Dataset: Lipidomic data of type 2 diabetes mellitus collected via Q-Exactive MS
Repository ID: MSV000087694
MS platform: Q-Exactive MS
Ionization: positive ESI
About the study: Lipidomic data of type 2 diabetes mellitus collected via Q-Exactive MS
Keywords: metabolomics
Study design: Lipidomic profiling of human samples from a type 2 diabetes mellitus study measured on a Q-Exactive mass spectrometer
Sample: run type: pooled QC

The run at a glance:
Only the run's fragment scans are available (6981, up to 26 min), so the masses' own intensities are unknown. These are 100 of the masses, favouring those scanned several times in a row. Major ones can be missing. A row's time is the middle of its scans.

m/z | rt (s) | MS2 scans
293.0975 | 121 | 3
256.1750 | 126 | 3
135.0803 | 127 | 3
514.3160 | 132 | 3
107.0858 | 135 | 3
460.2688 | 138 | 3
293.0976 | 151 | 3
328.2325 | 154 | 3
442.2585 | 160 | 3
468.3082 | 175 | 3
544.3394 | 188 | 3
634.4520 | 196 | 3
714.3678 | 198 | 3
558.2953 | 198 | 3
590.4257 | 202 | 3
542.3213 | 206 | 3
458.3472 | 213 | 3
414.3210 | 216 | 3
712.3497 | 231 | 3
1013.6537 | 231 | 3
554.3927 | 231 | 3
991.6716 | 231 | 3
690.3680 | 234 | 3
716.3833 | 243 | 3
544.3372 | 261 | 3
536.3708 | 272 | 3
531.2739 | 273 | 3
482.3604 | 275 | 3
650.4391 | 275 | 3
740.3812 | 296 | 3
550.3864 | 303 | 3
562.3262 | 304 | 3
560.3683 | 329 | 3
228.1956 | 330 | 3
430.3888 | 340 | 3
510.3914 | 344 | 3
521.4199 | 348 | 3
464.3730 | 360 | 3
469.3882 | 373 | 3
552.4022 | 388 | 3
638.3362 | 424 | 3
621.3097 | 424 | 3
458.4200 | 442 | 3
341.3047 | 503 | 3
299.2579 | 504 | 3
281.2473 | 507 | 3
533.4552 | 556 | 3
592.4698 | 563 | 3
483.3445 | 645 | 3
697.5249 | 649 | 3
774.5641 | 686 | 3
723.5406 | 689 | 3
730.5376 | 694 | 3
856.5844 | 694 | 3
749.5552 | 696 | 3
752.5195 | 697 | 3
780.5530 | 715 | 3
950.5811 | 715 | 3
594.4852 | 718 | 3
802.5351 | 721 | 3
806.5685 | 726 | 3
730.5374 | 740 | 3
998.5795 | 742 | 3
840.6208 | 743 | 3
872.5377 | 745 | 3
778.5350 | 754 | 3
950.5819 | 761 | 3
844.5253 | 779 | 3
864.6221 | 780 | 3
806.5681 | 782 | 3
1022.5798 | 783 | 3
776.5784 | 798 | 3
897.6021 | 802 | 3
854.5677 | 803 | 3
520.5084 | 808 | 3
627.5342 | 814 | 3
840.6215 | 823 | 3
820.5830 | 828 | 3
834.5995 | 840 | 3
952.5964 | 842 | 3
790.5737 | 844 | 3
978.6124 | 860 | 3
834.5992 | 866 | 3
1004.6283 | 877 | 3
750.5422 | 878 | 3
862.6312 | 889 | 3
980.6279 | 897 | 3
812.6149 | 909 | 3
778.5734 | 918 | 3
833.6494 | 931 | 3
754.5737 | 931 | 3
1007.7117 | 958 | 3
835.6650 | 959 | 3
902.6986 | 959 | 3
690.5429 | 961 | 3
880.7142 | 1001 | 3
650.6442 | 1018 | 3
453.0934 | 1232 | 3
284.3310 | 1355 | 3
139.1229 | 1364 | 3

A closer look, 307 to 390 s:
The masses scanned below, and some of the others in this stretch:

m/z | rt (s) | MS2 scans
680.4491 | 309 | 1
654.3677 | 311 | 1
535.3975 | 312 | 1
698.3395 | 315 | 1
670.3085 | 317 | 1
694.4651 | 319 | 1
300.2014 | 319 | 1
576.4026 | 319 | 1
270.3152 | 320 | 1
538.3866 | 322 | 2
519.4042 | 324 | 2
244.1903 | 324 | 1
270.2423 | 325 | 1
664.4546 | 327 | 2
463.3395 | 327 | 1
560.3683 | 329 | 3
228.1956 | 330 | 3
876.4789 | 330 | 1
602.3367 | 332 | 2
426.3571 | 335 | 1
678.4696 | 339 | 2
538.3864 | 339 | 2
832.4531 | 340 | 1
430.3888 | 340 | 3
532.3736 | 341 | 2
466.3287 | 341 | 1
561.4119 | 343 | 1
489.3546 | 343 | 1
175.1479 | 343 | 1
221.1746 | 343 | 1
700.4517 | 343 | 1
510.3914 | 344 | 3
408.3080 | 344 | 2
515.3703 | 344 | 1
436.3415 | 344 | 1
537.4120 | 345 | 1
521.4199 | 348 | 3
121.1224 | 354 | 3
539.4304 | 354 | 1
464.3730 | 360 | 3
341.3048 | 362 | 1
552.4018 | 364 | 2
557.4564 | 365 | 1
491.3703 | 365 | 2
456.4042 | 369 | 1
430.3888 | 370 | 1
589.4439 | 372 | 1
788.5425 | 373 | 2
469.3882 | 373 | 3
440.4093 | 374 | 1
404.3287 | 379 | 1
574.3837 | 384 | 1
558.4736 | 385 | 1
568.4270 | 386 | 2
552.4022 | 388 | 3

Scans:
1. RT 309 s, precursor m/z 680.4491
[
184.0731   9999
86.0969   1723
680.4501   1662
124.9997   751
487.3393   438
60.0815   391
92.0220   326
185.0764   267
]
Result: Composition C34H67NO10P+; not identified further. (p = 0.99). Likely class: Glycerophospholipids.
Assigned peaks: 86.0969 C5H12N+; 124.9997 C2H6O4P+; 184.0731 C5H15NO4P+; 487.3393 C23H52O8P+; 680.4501 precursor

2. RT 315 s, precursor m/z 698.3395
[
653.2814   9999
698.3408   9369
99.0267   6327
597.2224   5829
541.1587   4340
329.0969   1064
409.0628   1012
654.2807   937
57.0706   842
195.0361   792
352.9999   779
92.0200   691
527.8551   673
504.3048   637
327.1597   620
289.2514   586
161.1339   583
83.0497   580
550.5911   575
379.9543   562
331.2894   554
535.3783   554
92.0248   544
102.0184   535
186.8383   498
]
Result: Fragments with one fitting formula: 102.0184 C3H4NO3+, 92.0248 C4H2N3+, 83.0497 C5H7O+. No confident formula. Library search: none.

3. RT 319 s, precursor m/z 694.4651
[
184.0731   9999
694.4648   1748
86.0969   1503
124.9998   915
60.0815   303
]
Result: [M]+ of PC 27:1;O2, C35H69NO10P. (p = 0.94).
Assigned peaks: 86.0969 C5H12N+; 124.9998 C2H6O4P+; 184.0731 C5H15NO4P+; 694.4648 precursor

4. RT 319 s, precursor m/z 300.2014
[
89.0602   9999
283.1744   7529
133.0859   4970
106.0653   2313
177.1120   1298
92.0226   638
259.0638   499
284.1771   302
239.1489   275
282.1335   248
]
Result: Composition C12H30NO7+; not identified further. (p = 1.00).
Assigned peaks: 89.0602 C4H9O2+; 133.0859 C6H13O3+

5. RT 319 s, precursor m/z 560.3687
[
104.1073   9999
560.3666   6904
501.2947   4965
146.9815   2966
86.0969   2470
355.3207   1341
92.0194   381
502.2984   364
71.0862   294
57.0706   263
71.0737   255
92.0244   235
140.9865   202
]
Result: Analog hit: LPC 20:0 | [M+Na]+ | delta -14.0157 | -CH2. Formula C27H56NO7P, [M+Na]+. Likely change: one CH2 fewer (demethylated form or lower homolog).
Assigned peaks: 57.0706 C4H9+; 71.0862 C5H11+; 86.0969 C5H12N+; 104.1073 C5H14NO+; 146.9815 C2H5NaO4P+; 355.3207 C22H43O3+; 501.2947 C24H47NaO7P+ (C3H9N lost); 560.3666 precursor

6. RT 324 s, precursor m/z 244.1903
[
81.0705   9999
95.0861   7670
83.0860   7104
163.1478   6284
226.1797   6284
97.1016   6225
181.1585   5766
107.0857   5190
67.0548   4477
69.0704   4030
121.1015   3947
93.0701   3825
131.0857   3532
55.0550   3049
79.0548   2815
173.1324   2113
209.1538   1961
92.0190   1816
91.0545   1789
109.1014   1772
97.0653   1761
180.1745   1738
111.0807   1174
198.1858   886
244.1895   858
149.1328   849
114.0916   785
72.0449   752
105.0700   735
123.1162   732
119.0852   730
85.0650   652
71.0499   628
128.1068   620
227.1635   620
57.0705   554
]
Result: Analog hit: Brassylic acid | O=C(O)CCCCCCCCCCCC(=O)O | [M+H]+ | delta -0.9840 | +HN -O. So [M+H]+ of C13H25NO3. Most simply O replaced by NH (such as acid to amide), position undetermined. The formula is firmer than the structure.
Assigned peaks: 55.0550 C4H7+; 57.0705 C4H9+; 67.0548 C5H7+; 69.0704 C5H9+; 71.0499 C4H7O+; 79.0548 C6H7+; 81.0705 C6H9+; 83.0860 C6H11+; 85.0650 C5H9O+; 91.0545 C7H7+; 93.0701 C7H9+; 95.0861 C7H11+; 97.0653 C6H9O+; 97.1016 C7H13+; 105.0700 C8H9+; 107.0857 C8H11+; 109.1014 C8H13+; 111.0807 C7H11O+; 114.0916 C6H12NO+; 121.1015 C9H13+; 123.1162 C9H15+; 128.1068 C7H14NO+; 131.0857 C10H11+; 149.1328 C11H17+; 163.1478 C12H19+; 173.1324 C13H17+; 180.1745 C12H22N+ (CH2O2 + H2O lost); 181.1585 C12H21O+ (CH5NO2 lost); 198.1858 C12H24NO+ (CH2O2 lost); 209.1538 C13H21O2+ (H2O + NH3 lost); 244.1895 precursor

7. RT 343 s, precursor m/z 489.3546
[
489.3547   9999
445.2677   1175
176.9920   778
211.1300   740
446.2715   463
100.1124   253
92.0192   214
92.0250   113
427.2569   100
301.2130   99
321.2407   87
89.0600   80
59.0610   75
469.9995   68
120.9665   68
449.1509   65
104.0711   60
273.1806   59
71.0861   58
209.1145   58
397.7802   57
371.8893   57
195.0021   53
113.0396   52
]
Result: Tentative composition C28H50NaO5+. Another ion of the same compound would help confirm this.

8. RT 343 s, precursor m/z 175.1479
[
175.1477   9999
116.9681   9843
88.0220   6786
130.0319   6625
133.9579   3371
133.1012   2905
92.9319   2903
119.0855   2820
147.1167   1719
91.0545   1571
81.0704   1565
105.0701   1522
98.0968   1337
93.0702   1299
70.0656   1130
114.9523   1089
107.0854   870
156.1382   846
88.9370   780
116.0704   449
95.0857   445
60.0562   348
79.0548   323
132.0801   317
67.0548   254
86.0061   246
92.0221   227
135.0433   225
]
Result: Losses from the precursor: C2H4 to 147.1167, C3H6 to 133.1012, C4H8 to 119.0855. Fragments with one fitting formula: 147.1167 C11H15+, 133.1012 C10H13+, 119.0855 C9H11+, 107.0854 C8H11+, 105.0701 C8H9+, 93.0702 C7H9+, 91.0545 C7H7+, 81.0704 C6H9+. Possible markers: 91.0545 (benzyl or tropylium). No confident formula. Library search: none.

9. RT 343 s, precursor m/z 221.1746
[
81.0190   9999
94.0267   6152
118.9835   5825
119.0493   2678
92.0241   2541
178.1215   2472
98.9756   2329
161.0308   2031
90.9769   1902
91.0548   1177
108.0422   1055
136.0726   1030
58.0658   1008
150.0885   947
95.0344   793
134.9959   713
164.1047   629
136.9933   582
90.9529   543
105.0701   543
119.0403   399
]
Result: Fragments with one fitting formula: 92.0241 C4H2N3+, 58.0658 C3H8N+. No confident formula. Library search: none.

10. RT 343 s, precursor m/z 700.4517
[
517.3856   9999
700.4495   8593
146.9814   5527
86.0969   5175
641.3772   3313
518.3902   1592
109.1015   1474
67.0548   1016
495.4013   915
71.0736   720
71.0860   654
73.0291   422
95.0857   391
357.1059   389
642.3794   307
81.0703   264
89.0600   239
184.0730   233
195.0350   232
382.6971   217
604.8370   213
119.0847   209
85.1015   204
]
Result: Fragments with one fitting formula: 109.1015 C8H13+, 86.0969 C5H12N+, 71.0860 C5H11+, 67.0548 C5H7+. No confident formula. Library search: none.

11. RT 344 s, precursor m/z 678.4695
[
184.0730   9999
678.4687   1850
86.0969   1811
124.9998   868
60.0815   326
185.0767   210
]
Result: Composition C35H69NO9P+; not identified further. (p = 0.98). Likely class: Glycerophospholipids.
Assigned peaks: 86.0969 C5H12N+; 124.9998 C2H6O4P+; 184.0730 C5H15NO4P+; 678.4687 precursor

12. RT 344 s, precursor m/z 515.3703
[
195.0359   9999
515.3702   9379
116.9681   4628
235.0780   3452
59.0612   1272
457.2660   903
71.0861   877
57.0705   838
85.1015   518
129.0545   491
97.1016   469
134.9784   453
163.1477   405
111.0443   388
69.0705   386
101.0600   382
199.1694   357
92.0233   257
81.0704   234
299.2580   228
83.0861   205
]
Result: Tentative composition C30H52NaO5+. Another ion of the same compound would help confirm this. Much of the strong signal is not assigned to this ion.

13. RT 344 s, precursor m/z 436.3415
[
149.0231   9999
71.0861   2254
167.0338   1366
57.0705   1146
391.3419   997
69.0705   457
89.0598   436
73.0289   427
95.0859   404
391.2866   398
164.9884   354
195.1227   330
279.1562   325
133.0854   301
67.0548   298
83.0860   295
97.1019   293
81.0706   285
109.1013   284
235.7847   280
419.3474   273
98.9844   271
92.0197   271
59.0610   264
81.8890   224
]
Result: Likely formula C26H42O4 ([M+NH4]+, ion C26H46NO4+). (p = 0.88). Likely class: Benzene and substituted derivatives.
Assigned peaks: 57.0705 C4H9+; 69.0705 C5H9+; 71.0861 C5H11+; 73.0289 C3H5O2+; 95.0859 C7H11+; 149.0231 C8H5O3+; 167.0338 C8H7O4+
Possible structures for C26H42O4 [M+NH4]+ (probability): Dinonyl phthalate, CCCCCCCCCOC(=O)c1ccccc1C(=O)OCCCCCCCCC (0.11); Octyl decyl phthalate, CCCCCCCCCCOC(=O)c1ccccc1C(=O)OCCCCCCCC (0.05); 1-O-heptyl 2-O-undecyl benzene-1,2-dicarboxylate, CCCCCCCCCCCOC(=O)c1ccccc1C(=O)OCCCCCCC (0.04); bis(2-ethylheptyl) benzene-1,2-dicarboxylate, CCCCCC(CC)COC(=O)c1ccccc1C(=O)OCC(CC)CCCCC (0.03); something else (0.77)

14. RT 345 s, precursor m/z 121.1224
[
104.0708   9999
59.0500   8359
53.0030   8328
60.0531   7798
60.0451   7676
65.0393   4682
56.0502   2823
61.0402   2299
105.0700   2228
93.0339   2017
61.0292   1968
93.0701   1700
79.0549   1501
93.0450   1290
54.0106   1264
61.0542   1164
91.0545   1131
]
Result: No confident formula. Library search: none.

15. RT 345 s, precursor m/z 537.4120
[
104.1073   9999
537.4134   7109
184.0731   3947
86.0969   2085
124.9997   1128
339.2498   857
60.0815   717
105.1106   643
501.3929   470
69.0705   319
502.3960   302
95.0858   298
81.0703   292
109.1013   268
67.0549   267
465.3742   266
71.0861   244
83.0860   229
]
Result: Fragments with one fitting formula: 104.1073 C5H14NO+, 86.0969 C5H12N+. Possible markers: 104.1073 (choline). No confident formula. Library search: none.

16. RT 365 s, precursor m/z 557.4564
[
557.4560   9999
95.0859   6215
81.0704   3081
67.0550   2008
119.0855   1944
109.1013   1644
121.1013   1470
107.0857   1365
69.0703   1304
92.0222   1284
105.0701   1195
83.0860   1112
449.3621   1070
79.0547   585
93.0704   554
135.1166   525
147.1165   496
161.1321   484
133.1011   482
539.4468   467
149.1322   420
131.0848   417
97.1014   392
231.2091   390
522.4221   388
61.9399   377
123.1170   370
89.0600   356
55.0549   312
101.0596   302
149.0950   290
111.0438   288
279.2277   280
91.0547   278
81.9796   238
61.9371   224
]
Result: Composition C36H61O4+; not identified further. (p = 1.00).
Assigned peaks: 55.0549 C4H7+; 67.0550 C5H7+; 69.0703 C5H9+; 79.0547 C6H7+; 81.0704 C6H9+; 83.0860 C6H11+; 91.0547 C7H7+; 93.0704 C7H9+; 95.0859 C7H11+; 97.1014 C7H13+; 101.0596 C5H9O2+; 105.0701 C8H9+; 107.0857 C8H11+; 109.1013 C8H13+; 111.0438 C6H7O2+; 119.0855 C9H11+; 121.1013 C9H13+; 123.1170 C9H15+; 131.0848 C10H11+; 133.1011 C10H13+; 135.1166 C10H15+; 147.1165 C11H15+; 149.1322 C11H17+; 161.1321 C12H17+; 449.3621 C28H49O4+; 539.4468 C36H59O3+ (H2O lost); 557.4560 precursor

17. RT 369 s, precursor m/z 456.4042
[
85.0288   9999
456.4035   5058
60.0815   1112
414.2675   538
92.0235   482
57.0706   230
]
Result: Composition C27H54NO4+; not identified further. (p = 1.00).
Assigned peaks: 60.0815 C3H10N+; 85.0288 C4H5O2+; 456.4035 precursor

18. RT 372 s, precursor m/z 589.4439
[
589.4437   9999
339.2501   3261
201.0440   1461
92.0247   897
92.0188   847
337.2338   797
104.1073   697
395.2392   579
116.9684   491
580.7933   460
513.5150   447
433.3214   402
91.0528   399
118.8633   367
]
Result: Tentative composition C34H62NaO6+.

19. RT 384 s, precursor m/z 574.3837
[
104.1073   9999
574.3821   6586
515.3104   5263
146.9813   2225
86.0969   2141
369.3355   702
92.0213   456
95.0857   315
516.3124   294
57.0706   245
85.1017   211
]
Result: C28H58NO7P, seen as [M+Na]+: LPC 20:0.
Assigned peaks: 57.0706 C4H9+; 85.1017 C6H13+; 86.0969 C5H12N+; 95.0857 C7H11+; 104.1073 C5H14NO+; 146.9813 C2H5NaO4P+; 515.3104 C25H49NaO7P+ (C3H9N lost); 574.3821 precursor

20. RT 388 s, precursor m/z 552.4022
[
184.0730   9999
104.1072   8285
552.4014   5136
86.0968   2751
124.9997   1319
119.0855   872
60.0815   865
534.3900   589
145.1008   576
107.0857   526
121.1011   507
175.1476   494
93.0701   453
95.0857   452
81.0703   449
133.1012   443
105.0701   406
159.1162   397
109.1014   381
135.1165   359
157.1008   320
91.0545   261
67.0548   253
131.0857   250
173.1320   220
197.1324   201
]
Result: Elutes with scan 19, and together they fit one molecule, C28H58NO7P, as [M+Na]+ there and [M+H]+ here. Level 3: LPC 20:0 | C28H58NO7P | [M+H]+.
Assigned peaks: 60.0815 C3H10N+; 81.0703 C6H9+; 86.0968 C5H12N+; 93.0701 C7H9+; 95.0857 C7H11+; 104.1072 C5H14NO+; 105.0701 C8H9+; 107.0857 C8H11+; 119.0855 C9H11+; 121.1011 C9H13+; 124.9997 C2H6O4P+; 133.1012 C10H13+; 145.1008 C11H13+; 175.1476 C13H19+; 184.0730 C5H15NO4P+; 552.4014 precursor

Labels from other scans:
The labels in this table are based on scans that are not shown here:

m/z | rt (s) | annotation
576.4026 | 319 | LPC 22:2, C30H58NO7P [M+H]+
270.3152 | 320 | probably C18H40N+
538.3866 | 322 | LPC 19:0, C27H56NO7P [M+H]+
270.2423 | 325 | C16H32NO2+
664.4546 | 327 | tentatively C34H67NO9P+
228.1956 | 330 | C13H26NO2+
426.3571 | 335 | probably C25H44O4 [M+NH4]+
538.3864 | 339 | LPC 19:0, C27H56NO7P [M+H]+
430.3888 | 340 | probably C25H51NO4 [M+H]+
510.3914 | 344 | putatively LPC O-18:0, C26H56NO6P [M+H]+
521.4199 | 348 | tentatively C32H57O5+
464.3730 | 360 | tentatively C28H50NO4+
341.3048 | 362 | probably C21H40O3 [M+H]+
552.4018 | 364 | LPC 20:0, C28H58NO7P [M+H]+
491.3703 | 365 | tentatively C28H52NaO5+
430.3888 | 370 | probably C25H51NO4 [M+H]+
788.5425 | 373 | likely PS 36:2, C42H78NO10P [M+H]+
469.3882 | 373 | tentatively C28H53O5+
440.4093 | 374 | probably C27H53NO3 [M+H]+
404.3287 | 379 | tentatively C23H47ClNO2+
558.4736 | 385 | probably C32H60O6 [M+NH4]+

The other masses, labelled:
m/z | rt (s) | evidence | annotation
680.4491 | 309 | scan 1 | C34H67NO10P+
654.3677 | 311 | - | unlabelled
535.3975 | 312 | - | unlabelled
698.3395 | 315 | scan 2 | unlabelled
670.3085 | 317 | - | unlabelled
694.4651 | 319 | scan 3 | PC 27:1;O2, C35H69NO10P [M]+
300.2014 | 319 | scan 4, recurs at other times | C12H30NO7+ (perhaps background, or a peak's tail)
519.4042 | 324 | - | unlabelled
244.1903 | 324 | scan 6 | probably C13H25NO3 [M+H]+
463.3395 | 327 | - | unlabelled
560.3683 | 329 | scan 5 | probably C27H56NO7P [M+Na]+
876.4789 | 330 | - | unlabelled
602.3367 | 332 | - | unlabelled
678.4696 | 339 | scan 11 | C35H69NO9P+
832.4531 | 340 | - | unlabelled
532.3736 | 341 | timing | probably [M+Na]+ of the molecule that gives 510.3914 (putatively LPC O-18:0)
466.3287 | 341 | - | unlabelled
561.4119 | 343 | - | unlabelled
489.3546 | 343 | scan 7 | tentatively C28H50NaO5+
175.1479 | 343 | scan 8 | unlabelled
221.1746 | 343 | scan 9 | unlabelled
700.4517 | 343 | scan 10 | unlabelled
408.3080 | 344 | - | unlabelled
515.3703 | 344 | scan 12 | tentatively C30H52NaO5+ (the spectrum may be mixed)
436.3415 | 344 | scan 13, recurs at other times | probably C26H42O4 [M+NH4]+ (perhaps background, or a peak's tail)
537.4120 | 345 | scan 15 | unlabelled
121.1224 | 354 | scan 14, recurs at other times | unlabelled (perhaps background, or a peak's tail)
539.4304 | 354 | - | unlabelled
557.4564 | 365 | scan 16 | C36H61O4+
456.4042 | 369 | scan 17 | C27H54NO4+
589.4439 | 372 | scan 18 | tentatively C34H62NaO6+
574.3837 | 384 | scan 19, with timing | probably [M+Na]+ of the molecule that gives 552.4022 (LPC 20:0)
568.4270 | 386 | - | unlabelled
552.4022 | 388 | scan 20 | LPC 20:0, C28H58NO7P [M+H]+

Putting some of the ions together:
- At 344 s, 2 masses probably come from one molecule, putatively LPC O-18:0 (C26H56NO6P): 510.3914 [M+H]+ and 532.3736 [M+Na]+.
- At 388 s, 2 masses probably come from one molecule, LPC 20:0 (C28H58NO7P): 552.4022 [M+H]+ and 574.3837 [M+Na]+.